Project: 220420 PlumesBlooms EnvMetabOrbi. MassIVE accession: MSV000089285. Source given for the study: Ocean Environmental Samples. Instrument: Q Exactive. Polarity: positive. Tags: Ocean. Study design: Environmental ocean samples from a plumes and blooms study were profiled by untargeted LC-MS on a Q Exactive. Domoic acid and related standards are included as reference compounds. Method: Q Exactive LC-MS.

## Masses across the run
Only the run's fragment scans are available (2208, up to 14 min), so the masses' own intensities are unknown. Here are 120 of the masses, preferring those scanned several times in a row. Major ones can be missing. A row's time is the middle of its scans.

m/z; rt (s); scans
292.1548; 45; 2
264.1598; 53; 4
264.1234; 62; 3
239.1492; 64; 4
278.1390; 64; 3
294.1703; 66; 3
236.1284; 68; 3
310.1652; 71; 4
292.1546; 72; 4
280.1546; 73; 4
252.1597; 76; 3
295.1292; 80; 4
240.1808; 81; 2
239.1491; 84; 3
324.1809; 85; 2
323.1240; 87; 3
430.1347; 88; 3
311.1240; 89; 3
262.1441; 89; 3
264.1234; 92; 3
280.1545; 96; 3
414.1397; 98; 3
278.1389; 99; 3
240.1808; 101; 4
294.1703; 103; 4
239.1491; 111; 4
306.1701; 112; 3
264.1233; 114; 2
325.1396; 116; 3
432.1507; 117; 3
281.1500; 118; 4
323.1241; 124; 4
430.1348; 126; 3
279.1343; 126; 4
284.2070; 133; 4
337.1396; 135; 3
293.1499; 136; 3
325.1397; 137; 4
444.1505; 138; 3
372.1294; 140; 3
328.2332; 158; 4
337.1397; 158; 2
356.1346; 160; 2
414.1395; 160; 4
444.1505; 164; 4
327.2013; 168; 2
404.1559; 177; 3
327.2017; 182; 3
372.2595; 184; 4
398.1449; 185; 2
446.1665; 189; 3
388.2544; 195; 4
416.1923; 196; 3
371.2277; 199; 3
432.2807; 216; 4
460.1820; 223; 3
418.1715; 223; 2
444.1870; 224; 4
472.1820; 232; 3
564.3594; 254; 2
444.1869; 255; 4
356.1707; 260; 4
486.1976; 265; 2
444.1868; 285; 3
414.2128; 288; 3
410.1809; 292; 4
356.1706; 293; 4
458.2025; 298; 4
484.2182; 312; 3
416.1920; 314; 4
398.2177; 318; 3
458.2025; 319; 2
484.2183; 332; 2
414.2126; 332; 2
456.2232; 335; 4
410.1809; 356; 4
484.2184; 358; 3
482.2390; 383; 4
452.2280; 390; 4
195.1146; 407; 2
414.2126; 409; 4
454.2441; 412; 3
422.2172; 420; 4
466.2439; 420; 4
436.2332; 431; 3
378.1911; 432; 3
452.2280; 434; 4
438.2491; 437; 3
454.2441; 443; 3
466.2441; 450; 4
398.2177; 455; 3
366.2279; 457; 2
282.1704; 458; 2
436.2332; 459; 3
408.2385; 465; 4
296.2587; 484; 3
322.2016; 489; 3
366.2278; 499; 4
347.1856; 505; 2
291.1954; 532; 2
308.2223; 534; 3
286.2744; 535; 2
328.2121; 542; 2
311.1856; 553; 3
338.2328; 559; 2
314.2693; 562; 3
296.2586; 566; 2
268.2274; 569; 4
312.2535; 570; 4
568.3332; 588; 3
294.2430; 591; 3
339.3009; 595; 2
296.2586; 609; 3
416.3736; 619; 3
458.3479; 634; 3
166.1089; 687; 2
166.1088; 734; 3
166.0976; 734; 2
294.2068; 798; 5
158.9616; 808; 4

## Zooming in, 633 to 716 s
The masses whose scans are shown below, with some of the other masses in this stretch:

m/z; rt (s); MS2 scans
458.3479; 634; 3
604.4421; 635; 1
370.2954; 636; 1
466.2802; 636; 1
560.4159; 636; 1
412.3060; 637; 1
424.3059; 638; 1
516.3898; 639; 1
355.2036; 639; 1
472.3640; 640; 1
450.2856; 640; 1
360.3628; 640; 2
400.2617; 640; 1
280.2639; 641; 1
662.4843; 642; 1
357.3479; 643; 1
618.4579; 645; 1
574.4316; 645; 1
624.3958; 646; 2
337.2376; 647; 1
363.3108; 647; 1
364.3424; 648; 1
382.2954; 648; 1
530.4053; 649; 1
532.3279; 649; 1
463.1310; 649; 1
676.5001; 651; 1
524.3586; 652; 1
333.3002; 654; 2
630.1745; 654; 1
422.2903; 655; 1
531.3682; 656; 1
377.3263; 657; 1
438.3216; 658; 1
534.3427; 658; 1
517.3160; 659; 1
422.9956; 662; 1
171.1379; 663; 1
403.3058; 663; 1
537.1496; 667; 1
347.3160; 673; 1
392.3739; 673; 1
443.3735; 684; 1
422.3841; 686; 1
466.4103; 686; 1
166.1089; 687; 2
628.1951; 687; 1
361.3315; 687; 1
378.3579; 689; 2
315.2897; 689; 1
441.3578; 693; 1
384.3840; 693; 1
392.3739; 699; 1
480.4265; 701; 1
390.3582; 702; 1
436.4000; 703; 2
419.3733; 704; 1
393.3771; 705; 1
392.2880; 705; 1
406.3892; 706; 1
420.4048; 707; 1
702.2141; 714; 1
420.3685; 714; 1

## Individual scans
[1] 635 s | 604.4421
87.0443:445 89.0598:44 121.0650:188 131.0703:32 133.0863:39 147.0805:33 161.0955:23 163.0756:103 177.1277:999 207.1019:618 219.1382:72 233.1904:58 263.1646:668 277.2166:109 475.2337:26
Ion C32H62NO9+, likely [M+NH4]+ of C32H58O9; structure open. (p = 0.71).
Assigned peaks:
  277.2166: C18H29O2+
  263.1646: C16H23O3+
  233.1904: C16H25O+
  219.1382: C14H19O2+
  207.1019: C12H15O3+
  177.1277: C12H17O+
  163.0756: C10H11O2+
  121.0650: C8H9O+
  87.0443: C4H7O2+

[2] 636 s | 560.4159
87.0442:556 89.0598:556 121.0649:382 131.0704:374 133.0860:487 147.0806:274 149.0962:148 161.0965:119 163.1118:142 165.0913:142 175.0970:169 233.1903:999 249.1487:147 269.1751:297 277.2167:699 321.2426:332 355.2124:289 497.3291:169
Ion C30H58NO8+, likely [M+NH4]+ of C30H54O8; structure open. (p = 0.99).
Assigned peaks:
  277.2167: C18H29O2+
  269.1751: C15H25O4+
  249.1487: C15H21O3+
  233.1903: C16H25O+
  175.0970: C8H15O4+
  165.0913: C10H13O2+
  163.1118: C11H15O+
  161.0965: C11H13O+
  149.0962: C10H13O+
  147.0806: C10H11O+
  131.0704: C6H11O3+
  121.0649: C8H9O+
  87.0442: C4H7O2+

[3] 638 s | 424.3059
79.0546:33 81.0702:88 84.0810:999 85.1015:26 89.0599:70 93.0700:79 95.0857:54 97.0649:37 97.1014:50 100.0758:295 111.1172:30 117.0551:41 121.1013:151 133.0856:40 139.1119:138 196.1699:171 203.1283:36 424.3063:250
Best ion formula, uncertain: C24H42NO5+. (p = 0.52).
Assigned peaks:
  424.3063: C24H42NO5+ (precursor)
  196.1699: C12H22NO+
  139.1119: C9H15O+
  121.1013: C9H13+
  117.0551: C5H9O3+
  100.0758: C5H10NO+
  97.1014: C7H13+
  95.0857: C7H11+
  93.0700: C7H9+
  84.0810: C5H10N+
  81.0702: C6H9+

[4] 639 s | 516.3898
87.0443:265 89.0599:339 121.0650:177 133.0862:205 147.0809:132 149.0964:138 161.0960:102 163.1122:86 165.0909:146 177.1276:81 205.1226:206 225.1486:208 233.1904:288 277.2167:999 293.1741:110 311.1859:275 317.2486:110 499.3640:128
Best ion formula, uncertain: C28H54NO7+. (p = 0.88).
Assigned peaks:
  499.3640: C28H51O7+ (loss of NH3)
  277.2167: C18H29O2+
  233.1904: C16H25O+
  225.1486: C13H21O3+
  205.1226: C13H17O2+
  177.1276: C12H17O+
  165.0909: C10H13O2+
  163.1122: C11H15O+
  161.0960: C11H13O+
  149.0964: C10H13O+
  147.0809: C10H11O+
  121.0650: C8H9O+
  87.0443: C4H7O2+

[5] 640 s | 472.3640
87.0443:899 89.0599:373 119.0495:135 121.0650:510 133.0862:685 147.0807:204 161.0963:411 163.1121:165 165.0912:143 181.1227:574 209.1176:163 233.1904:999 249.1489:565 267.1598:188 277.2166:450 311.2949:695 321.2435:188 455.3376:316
[M+NH4]+ of C26H46O6; a weak lead is CCOCCOCCOCCOCCOCCOc1ccc(C(C)(C)CC(C)(C)C)cc1 or something close to it. (p = 0.51).
Assigned peaks:
  455.3376: C26H47O6+ (loss of NH3)
  311.2949: C20H39O2+
  249.1489: C15H21O3+
  233.1904: C16H25O+
  209.1176: C12H17O3+
  181.1227: C11H17O2+
  165.0912: C10H13O2+
  163.1121: C11H15O+
  161.0963: C11H13O+
  147.0807: C10H11O+
  121.0650: C8H9O+
  119.0495: C8H7O+
  87.0443: C4H7O2+
Candidates for C26H46O6 [M+NH4]+, with the chance of each:
  CCOCCOCCOCCOCCOCCOc1ccc(C(C)(C)CC(C)(C)C)cc1 18%
  CCC(C)(C)c1ccc(OCCOCCOCCOCCOCCO)c(C(C)(C)CC)c1 11%
  none of these 71%

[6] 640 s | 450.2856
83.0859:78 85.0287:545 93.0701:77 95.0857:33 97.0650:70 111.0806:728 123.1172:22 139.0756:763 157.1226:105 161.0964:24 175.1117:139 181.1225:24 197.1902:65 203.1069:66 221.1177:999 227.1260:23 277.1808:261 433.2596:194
Best ion formula, uncertain: C25H40NO6+. (p = 0.77).
Assigned peaks:
  433.2596: C25H37O6+ (loss of NH3)
  277.1808: C17H25O3+
  221.1177: C13H17O3+
  203.1069: C13H15O2+
  197.1902: C13H25O+
  175.1117: C12H15O+
  157.1226: C9H17O2+
  139.0756: C8H11O2+
  111.0806: C7H11O+
  97.0650: C6H9O+
  93.0701: C7H9+
  85.0287: C4H5O2+
  83.0859: C6H11+

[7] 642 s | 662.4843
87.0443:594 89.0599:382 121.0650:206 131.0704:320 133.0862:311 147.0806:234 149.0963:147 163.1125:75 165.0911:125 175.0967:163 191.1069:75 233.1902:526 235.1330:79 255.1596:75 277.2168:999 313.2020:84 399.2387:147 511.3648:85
Ion C35H68NO10+, likely [M+NH4]+ of C35H64O10; structure open. (p = 0.96).
Assigned peaks:
  313.2020: C17H29O5+
  277.2168: C18H29O2+
  255.1596: C14H23O4+
  235.1330: C14H19O3+
  233.1902: C16H25O+
  191.1069: C12H15O2+
  175.0967: C8H15O4+
  165.0911: C10H13O2+
  163.1125: C11H15O+
  149.0963: C10H13O+
  147.0806: C10H11O+
  131.0704: C6H11O3+
  121.0650: C8H9O+
  87.0443: C4H7O2+

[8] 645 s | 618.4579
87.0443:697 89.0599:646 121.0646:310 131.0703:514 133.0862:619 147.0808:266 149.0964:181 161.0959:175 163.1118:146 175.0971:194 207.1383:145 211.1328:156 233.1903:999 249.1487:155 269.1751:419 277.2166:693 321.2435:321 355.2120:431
Ion C33H64NO9+, likely [M+NH4]+ of C33H60O9; structure open. (p = 0.95).
Assigned peaks:
  321.2435: C20H33O3+
  277.2166: C18H29O2+
  269.1751: C15H25O4+
  249.1487: C15H21O3+
  233.1903: C16H25O+
  211.1328: C12H19O3+
  207.1383: C13H19O2+
  175.0971: C8H15O4+
  163.1118: C11H15O+
  161.0959: C11H13O+
  149.0964: C10H13O+
  147.0808: C10H11O+
  131.0703: C6H11O3+
  121.0646: C8H9O+
  87.0443: C4H7O2+

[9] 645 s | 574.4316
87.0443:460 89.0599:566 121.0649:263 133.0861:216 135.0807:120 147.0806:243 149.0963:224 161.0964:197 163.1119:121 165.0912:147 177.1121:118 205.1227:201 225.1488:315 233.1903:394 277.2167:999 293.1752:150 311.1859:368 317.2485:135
Ion C31H60NO8+, likely [M+NH4]+ of C31H56O8; structure open. (p = 0.98).
Assigned peaks:
  311.1859: C17H27O5+
  293.1752: C17H25O4+
  277.2167: C18H29O2+
  233.1903: C16H25O+
  225.1488: C13H21O3+
  205.1227: C13H17O2+
  165.0912: C10H13O2+
  163.1119: C11H15O+
  161.0964: C11H13O+
  149.0963: C10H13O+
  147.0806: C10H11O+
  135.0807: C9H11O+
  121.0649: C8H9O+
  87.0443: C4H7O2+

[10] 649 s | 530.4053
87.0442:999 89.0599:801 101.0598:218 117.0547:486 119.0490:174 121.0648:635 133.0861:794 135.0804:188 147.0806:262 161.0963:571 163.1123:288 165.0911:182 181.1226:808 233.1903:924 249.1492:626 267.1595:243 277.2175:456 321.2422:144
Ion formula C29H56NO7+; adduct and structure open. (p = 0.99).
Assigned peaks:
  277.2175: C18H29O2+
  267.1595: C15H23O4+
  249.1492: C15H21O3+
  233.1903: C16H25O+
  181.1226: C11H17O2+
  165.0911: C10H13O2+
  163.1123: C11H15O+
  161.0963: C11H13O+
  147.0806: C10H11O+
  135.0804: C9H11O+
  121.0648: C8H9O+
  119.0490: C8H7O+
  117.0547: C5H9O3+
  101.0598: C5H9O2+
  87.0442: C4H7O2+

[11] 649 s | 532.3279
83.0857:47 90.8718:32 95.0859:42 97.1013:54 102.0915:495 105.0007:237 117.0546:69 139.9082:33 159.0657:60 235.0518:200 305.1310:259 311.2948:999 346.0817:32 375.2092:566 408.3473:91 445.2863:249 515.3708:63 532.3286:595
Best ion formula, uncertain: C30H46NO7+. Another ion of the same compound would help confirm this.

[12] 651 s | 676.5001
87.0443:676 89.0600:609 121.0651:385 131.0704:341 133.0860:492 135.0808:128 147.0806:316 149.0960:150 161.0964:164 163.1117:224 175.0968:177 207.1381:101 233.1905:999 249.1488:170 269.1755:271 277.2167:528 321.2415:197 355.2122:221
Ion C36H70NO10+, likely [M+NH4]+ of C36H66O10; structure open. (p = 0.94).
Assigned peaks:
  355.2122: C19H31O6+
  277.2167: C18H29O2+
  269.1755: C15H25O4+
  249.1488: C15H21O3+
  233.1905: C16H25O+
  207.1381: C13H19O2+
  175.0968: C8H15O4+
  163.1117: C11H15O+
  161.0964: C11H13O+
  149.0960: C10H13O+
  147.0806: C10H11O+
  135.0808: C9H11O+
  131.0704: C6H11O3+
  121.0651: C8H9O+
  87.0443: C4H7O2+
Candidates for C36H66O10 [M+NH4]+, with the chance of each:
  CCCCCCCCCCCCc1ccc(OCCOCCOCCOCCOCCOCCOCCOCCOCCO)cc1 7%
  CCCCOCCOCCOCCOCCOCCOCCOCCOCCOCCOc1ccc(C(C)(C)CC(C)(C)C)cc1 (in silico) 5%
  CCCCCCCCc1ccc(OCCOCCOCCOCCOCCOCCOCCOCCOCCOCCCC)cc1 4%
  none of these 84%

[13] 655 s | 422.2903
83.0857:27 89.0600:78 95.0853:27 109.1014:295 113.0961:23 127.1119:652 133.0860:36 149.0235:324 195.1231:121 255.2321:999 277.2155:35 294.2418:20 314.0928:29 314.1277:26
Ion formula C24H40NO5+; adduct and structure open. (p = 0.95).
Assigned peaks:
  255.2321: C16H31O2+
  195.1231: C8H19O5+
  149.0235: C8H5O3+
  127.1119: C8H15O+
  109.1014: C8H13+

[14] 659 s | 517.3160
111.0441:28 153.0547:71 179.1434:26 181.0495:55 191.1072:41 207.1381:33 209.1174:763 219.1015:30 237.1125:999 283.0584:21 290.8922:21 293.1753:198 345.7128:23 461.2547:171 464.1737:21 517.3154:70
Ion formula C30H45O7+; adduct and structure open. (p = 0.99).
Assigned peaks:
  517.3154: C30H45O7+ (precursor)
  461.2547: C26H37O7+ (loss of C4H8)
  293.1753: C17H25O4+
  237.1125: C13H17O4+
  209.1174: C12H17O3+
  191.1072: C12H15O2+
  181.0495: C9H9O4+
  153.0547: C8H9O3+

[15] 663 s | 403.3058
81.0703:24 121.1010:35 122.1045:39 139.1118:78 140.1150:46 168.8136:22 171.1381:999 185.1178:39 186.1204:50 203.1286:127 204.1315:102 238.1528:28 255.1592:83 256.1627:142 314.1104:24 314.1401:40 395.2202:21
Ranked ion formulas (unconfirmed): C22H43O6+ 0.68. Top candidate: [M+H]+ of C22H42O6. If C22H43O6+: assigned product ions: 203.1286 C10H19O4+, 171.1381 C10H19O2+, 139.1118 C9H15O+.

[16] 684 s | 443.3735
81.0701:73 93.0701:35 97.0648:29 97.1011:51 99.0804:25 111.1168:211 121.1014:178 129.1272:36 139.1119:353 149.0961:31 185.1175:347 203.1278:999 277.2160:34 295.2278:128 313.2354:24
Ion C26H51O5+, likely [M+H]+ of C26H50O5; structure open. (p = 0.95). Likely class: Fatty Acyls.
Assigned peaks:
  203.1278: C10H19O4+
  185.1175: C10H17O3+
  139.1119: C9H15O+
  121.1014: C9H13+
  111.1168: C8H15+
  97.1011: C7H13+
  81.0701: C6H9+

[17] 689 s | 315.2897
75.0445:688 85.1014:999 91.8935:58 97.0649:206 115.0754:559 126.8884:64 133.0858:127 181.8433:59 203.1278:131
Ion C19H39O3+, likely [M+H]+ of C19H38O3; structure open. (p = 0.91).
Assigned peaks:
  115.0754: C6H11O2+
  97.0649: C6H9O+
  85.1014: C6H13+
  75.0445: C3H7O2+
Candidates for C19H38O3 [M+H]+, with the chance of each:
  2,2-dimethyl-4-(tridecoxymethyl)-1,3-dioxolane, CCCCCCCCCCCCCOCC1COC(C)(C)O1 12%
  C=CCOCC(O)COCCCCCCCCCCCCC (in silico) 7%
  none of these 81%

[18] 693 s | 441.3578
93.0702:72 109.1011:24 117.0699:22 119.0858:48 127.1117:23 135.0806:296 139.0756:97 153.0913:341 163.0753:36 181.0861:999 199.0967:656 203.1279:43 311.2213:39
Ion C26H49O5+, likely [M+H]+ of C26H48O5; structure open. (p = 0.88).
Assigned peaks:
  203.1279: C10H19O4+
  199.0967: C10H15O4+
  181.0861: C10H13O3+
  153.0913: C9H13O2+
  139.0756: C8H11O2+
  135.0806: C9H11O+
  119.0858: C9H11+
  93.0702: C7H9+

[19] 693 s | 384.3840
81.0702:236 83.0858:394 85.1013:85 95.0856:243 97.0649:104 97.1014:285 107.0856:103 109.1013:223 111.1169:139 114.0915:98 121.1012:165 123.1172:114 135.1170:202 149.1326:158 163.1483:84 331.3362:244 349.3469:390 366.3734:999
Ion formula C24H50NO2+; adduct and structure open. (p = 1.00). Likely class: Fatty Acyls.
Assigned peaks:
  366.3734: C24H48NO+ (loss of H2O)
  349.3469: C24H45O+ (loss of H2O + NH3)
  331.3362: C24H43+ (loss of 2 H2O + NH3)
  163.1483: C12H19+
  149.1326: C11H17+
  135.1170: C10H15+
  123.1172: C9H15+
  121.1012: C9H13+
  114.0915: C6H12NO+
  111.1169: C8H15+
  109.1013: C8H13+
  107.0856: C8H11+
  97.1014: C7H13+
  97.0649: C6H9O+
  95.0856: C7H11+
  85.1013: C6H13+
  83.0858: C6H11+
  81.0702: C6H9+

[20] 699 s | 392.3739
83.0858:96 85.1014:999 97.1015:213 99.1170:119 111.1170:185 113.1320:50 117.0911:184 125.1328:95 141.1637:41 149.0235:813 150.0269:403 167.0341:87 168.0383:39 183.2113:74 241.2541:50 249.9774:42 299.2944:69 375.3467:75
Ion C22H50NO4+, likely [M+NH4]+ of C22H46O4; structure open. (p = 0.90). Likely class: Organooxygen compounds.
Assigned peaks:
  375.3467: C22H47O4+ (loss of NH3)
  299.2944: C19H39O2+
  183.2113: C13H27+
  141.1637: C10H21+
  125.1328: C9H17+
  117.0911: C6H13O2+
  113.1320: C8H17+
  111.1170: C8H15+
  99.1170: C7H15+
  97.1015: C7H13+
  85.1014: C6H13+
  83.0858: C6H11+
Candidates for C22H46O4 [M+NH4]+, with the chance of each:
  CCCCCCCCCCCCCOCC(C)OCC(C)OCC(C)O (in silico) 14%
  2-[2-[2-(11-methyldodecoxy)propoxy]propoxy]propan-1-ol, CC(C)CCCCCCCCCCOC(C)COC(C)COC(C)CO 4%
  none of these 82%

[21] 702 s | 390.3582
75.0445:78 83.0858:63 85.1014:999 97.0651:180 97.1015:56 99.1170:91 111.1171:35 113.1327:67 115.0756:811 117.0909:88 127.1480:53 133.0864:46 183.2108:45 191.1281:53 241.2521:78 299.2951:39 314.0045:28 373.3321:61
Ion C22H48NO4+, likely [M+NH4]+ of C22H44O4; structure open. (p = 0.98).
Assigned peaks:
  373.3321: C22H45O4+ (loss of NH3)
  241.2521: C16H33O+
  191.1281: C9H19O4+
  183.2108: C13H27+
  127.1480: C9H19+
  117.0909: C6H13O2+
  115.0756: C6H11O2+
  113.1327: C8H17+
  99.1170: C7H15+
  97.1015: C7H13+
  97.0651: C6H9O+
  85.1014: C6H13+
  83.0858: C6H11+
  75.0445: C3H7O2+

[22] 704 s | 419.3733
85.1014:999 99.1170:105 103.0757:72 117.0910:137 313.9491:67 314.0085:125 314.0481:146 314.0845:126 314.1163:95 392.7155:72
Best ion formula, uncertain: C24H51O5+. (p = 0.59).
Assigned peaks:
  117.0910: C6H13O2+
  103.0757: C5H11O2+
  99.1170: C7H15+
  85.1014: C6H13+
Candidates for C24H50O5 [M+H]+, with the chance of each:
  CCCCCCCCCCCCOCC(C)OCC(C)OCC(C)OCC(C)O 16%
  2-[2-[2-(2-dodecoxypropoxy)propoxy]propoxy]propan-1-ol, CCCCCCCCCCCCOC(C)COC(C)COC(C)COC(C)CO 9%
  CCCCCCCCCCCCCC(O)COC(C)COC(C)COC(C)CO 9%
  2-[2-[2-(2-hexadecoxyethoxy)ethoxy]ethoxy]ethanol, CCCCCCCCCCCCCCCCOCCOCCOCCOCCO 7%
  1-[2-[2-[2-(2-hexoxypropoxy)propoxy]propoxy]propoxy]hexane, CCCCCCOCC(C)OCC(C)OCC(C)OCC(C)OCCCCCC 3%
  none of these 56%

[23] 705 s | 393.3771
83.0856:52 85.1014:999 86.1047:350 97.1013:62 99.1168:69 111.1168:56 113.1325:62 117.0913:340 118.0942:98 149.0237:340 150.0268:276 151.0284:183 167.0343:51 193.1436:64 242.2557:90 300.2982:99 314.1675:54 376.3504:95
Ion C22H50NO4+, likely [M+NH4]+ of C22H46O4; structure open. (p = 0.79) Likely class: Organooxygen compounds. The selected precursor is its M+1 isotope peak.

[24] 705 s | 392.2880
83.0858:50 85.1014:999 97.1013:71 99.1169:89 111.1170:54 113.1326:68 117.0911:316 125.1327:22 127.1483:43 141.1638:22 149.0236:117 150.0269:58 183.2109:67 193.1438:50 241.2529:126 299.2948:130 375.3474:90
Low-mass fragments fit 117.0911 C6H13O2+, 113.1326 C8H17+, 111.1170 C8H15+, 99.1169 C7H15+, 97.1013 C7H13+, 85.1014 C6H13+.

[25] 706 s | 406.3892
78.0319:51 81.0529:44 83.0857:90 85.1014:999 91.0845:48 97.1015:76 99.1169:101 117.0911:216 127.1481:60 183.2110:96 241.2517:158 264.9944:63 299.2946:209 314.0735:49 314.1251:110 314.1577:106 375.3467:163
Best ion formula, uncertain: C23H52NO4+. (p = 0.64).
Assigned peaks:
  375.3467: C22H47O4+ (loss of CH5N)
  183.2110: C13H27+
  127.1481: C9H19+
  117.0911: C6H13O2+
  99.1169: C7H15+
  97.1015: C7H13+
  85.1014: C6H13+
  83.0857: C6H11+
Candidates for C23H48O4 [M+NH4]+, with the chance of each:
  CCCCCCCCCCCCCOCC(C)OCC(C)OCC(C)OC (in silico) 15%
  none of these 85%

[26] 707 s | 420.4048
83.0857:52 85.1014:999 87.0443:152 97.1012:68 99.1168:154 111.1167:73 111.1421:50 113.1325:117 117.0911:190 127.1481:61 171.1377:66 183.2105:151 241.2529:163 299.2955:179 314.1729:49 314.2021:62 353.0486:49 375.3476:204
Ion C24H54NO4+, likely [M+NH4]+ of C24H50O4; structure open. (p = 0.87).
Assigned peaks:
  375.3476: C22H47O4+ (loss of C2H7N)
  183.2105: C13H27+
  171.1377: C10H19O2+
  127.1481: C9H19+
  117.0911: C6H13O2+
  113.1325: C8H17+
  111.1167: C8H15+
  99.1168: C7H15+
  97.1012: C7H13+
  87.0443: C4H7O2+
  85.1014: C6H13+
  83.0857: C6H11+
Candidates for C24H50O4 [M+NH4]+, with the chance of each:
  CCCCCCCCCCCCCOCC(C)OCC(C)OCC(C)OCC (in silico) 14%
  CCCCCCCCCCCCCCCOCC(C)OCC(C)OCC(C)O (in silico) 3%
  none of these 83%

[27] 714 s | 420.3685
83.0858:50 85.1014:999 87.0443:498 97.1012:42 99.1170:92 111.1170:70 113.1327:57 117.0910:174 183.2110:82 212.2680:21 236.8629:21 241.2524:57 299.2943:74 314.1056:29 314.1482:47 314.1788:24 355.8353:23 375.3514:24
Ion C23H50NO5+, likely [M+NH4]+ of C23H46O5; structure open. (p = 0.82).
Assigned peaks:
  299.2943: C19H39O2+
  241.2524: C16H33O+
  183.2110: C13H27+
  117.0910: C6H13O2+
  113.1327: C8H17+
  111.1170: C8H15+
  99.1170: C7H15+
  97.1012: C7H13+
  87.0443: C4H7O2+
  85.1014: C6H13+
  83.0858: C6H11+

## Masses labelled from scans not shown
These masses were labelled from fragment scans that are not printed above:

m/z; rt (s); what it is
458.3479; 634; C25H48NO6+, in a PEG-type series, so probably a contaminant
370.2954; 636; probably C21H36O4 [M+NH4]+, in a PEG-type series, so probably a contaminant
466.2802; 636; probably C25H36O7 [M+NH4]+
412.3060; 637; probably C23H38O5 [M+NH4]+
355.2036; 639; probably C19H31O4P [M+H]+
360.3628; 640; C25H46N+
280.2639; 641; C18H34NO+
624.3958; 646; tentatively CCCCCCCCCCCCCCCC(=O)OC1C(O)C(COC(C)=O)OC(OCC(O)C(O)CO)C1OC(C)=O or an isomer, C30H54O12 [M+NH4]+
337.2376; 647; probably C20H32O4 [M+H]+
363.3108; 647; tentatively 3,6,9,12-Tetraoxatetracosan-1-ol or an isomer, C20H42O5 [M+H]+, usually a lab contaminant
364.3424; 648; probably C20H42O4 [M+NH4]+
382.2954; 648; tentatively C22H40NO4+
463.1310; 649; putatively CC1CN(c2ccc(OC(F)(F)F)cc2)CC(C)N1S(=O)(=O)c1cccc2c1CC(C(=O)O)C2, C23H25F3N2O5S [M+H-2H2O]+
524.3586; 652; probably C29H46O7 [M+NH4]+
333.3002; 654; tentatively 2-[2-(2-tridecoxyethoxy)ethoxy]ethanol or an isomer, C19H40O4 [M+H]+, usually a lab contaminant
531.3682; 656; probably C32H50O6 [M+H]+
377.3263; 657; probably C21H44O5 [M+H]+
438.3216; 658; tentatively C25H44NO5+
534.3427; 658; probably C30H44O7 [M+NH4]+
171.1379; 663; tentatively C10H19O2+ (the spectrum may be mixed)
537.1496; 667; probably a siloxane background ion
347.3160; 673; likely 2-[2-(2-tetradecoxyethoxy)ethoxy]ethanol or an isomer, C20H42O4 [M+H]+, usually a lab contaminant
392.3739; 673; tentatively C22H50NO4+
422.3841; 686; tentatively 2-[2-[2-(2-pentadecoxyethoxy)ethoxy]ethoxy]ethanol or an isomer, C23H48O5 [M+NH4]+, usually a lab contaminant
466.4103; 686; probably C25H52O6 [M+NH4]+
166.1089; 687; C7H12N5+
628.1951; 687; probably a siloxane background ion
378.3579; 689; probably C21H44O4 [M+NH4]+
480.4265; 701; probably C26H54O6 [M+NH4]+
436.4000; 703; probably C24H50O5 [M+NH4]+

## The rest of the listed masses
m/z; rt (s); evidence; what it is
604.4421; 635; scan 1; probably C32H58O9 [M+NH4]+, in a PEG-type series, so probably a contaminant
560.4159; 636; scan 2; probably C30H54O8 [M+NH4]+, in a PEG-type series, so probably a contaminant
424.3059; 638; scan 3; tentatively C24H42NO5+
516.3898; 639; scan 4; tentatively C28H54NO7+, in a PEG-type series, so probably a contaminant
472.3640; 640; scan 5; tentatively CCOCCOCCOCCOCCOCCOc1ccc(C(C)(C)CC(C)(C)C)cc1 or an isomer, C26H46O6 [M+NH4]+, usually a lab contaminant
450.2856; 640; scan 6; tentatively C25H40NO6+
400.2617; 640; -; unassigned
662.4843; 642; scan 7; probably C35H64O10 [M+NH4]+
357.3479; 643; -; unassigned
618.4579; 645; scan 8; probably C33H60O9 [M+NH4]+
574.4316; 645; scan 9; probably C31H56O8 [M+NH4]+
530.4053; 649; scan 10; C29H56NO7+
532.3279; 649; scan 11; tentatively C30H46NO7+
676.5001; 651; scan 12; probably C36H66O10 [M+NH4]+
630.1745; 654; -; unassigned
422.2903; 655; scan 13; C24H40NO5+
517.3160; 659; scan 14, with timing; probably [M+H]+ of the molecule that gives 534.3427 (C30H44O7)
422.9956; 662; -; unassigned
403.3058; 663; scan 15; unassigned
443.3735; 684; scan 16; probably C26H50O5 [M+H]+
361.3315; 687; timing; probably [M+H]+ of the molecule that gives 378.3579 (C21H44O4)
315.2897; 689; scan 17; probably C19H38O3 [M+H]+
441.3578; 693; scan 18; probably C26H48O5 [M+H]+
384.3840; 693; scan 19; C24H50NO2+
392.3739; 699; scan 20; probably C22H46O4 [M+NH4]+
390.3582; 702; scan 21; probably C22H44O4 [M+NH4]+
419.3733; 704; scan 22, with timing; probably [M+H]+ of the molecule that gives 436.4000 (C24H50O5)
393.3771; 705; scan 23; perhaps an isotope peak of C22H50NO4+
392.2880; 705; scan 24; unassigned
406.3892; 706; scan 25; tentatively C23H52NO4+
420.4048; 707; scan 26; probably C24H50O4 [M+NH4]+
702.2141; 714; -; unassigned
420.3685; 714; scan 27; probably C23H46O5 [M+NH4]+

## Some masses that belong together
- At 658 s, 2 masses probably come from one molecule, C30H44O7: 534.3427 [M+NH4]+ and 517.3160 [M+H]+.
- At 689 s, 2 masses probably come from one molecule, C21H44O4: 378.3579 [M+NH4]+ and 361.3315 [M+H]+.
- At 703 s, 2 masses probably come from one molecule, C24H50O5: 436.4000 [M+NH4]+ and 419.3733 [M+H]+.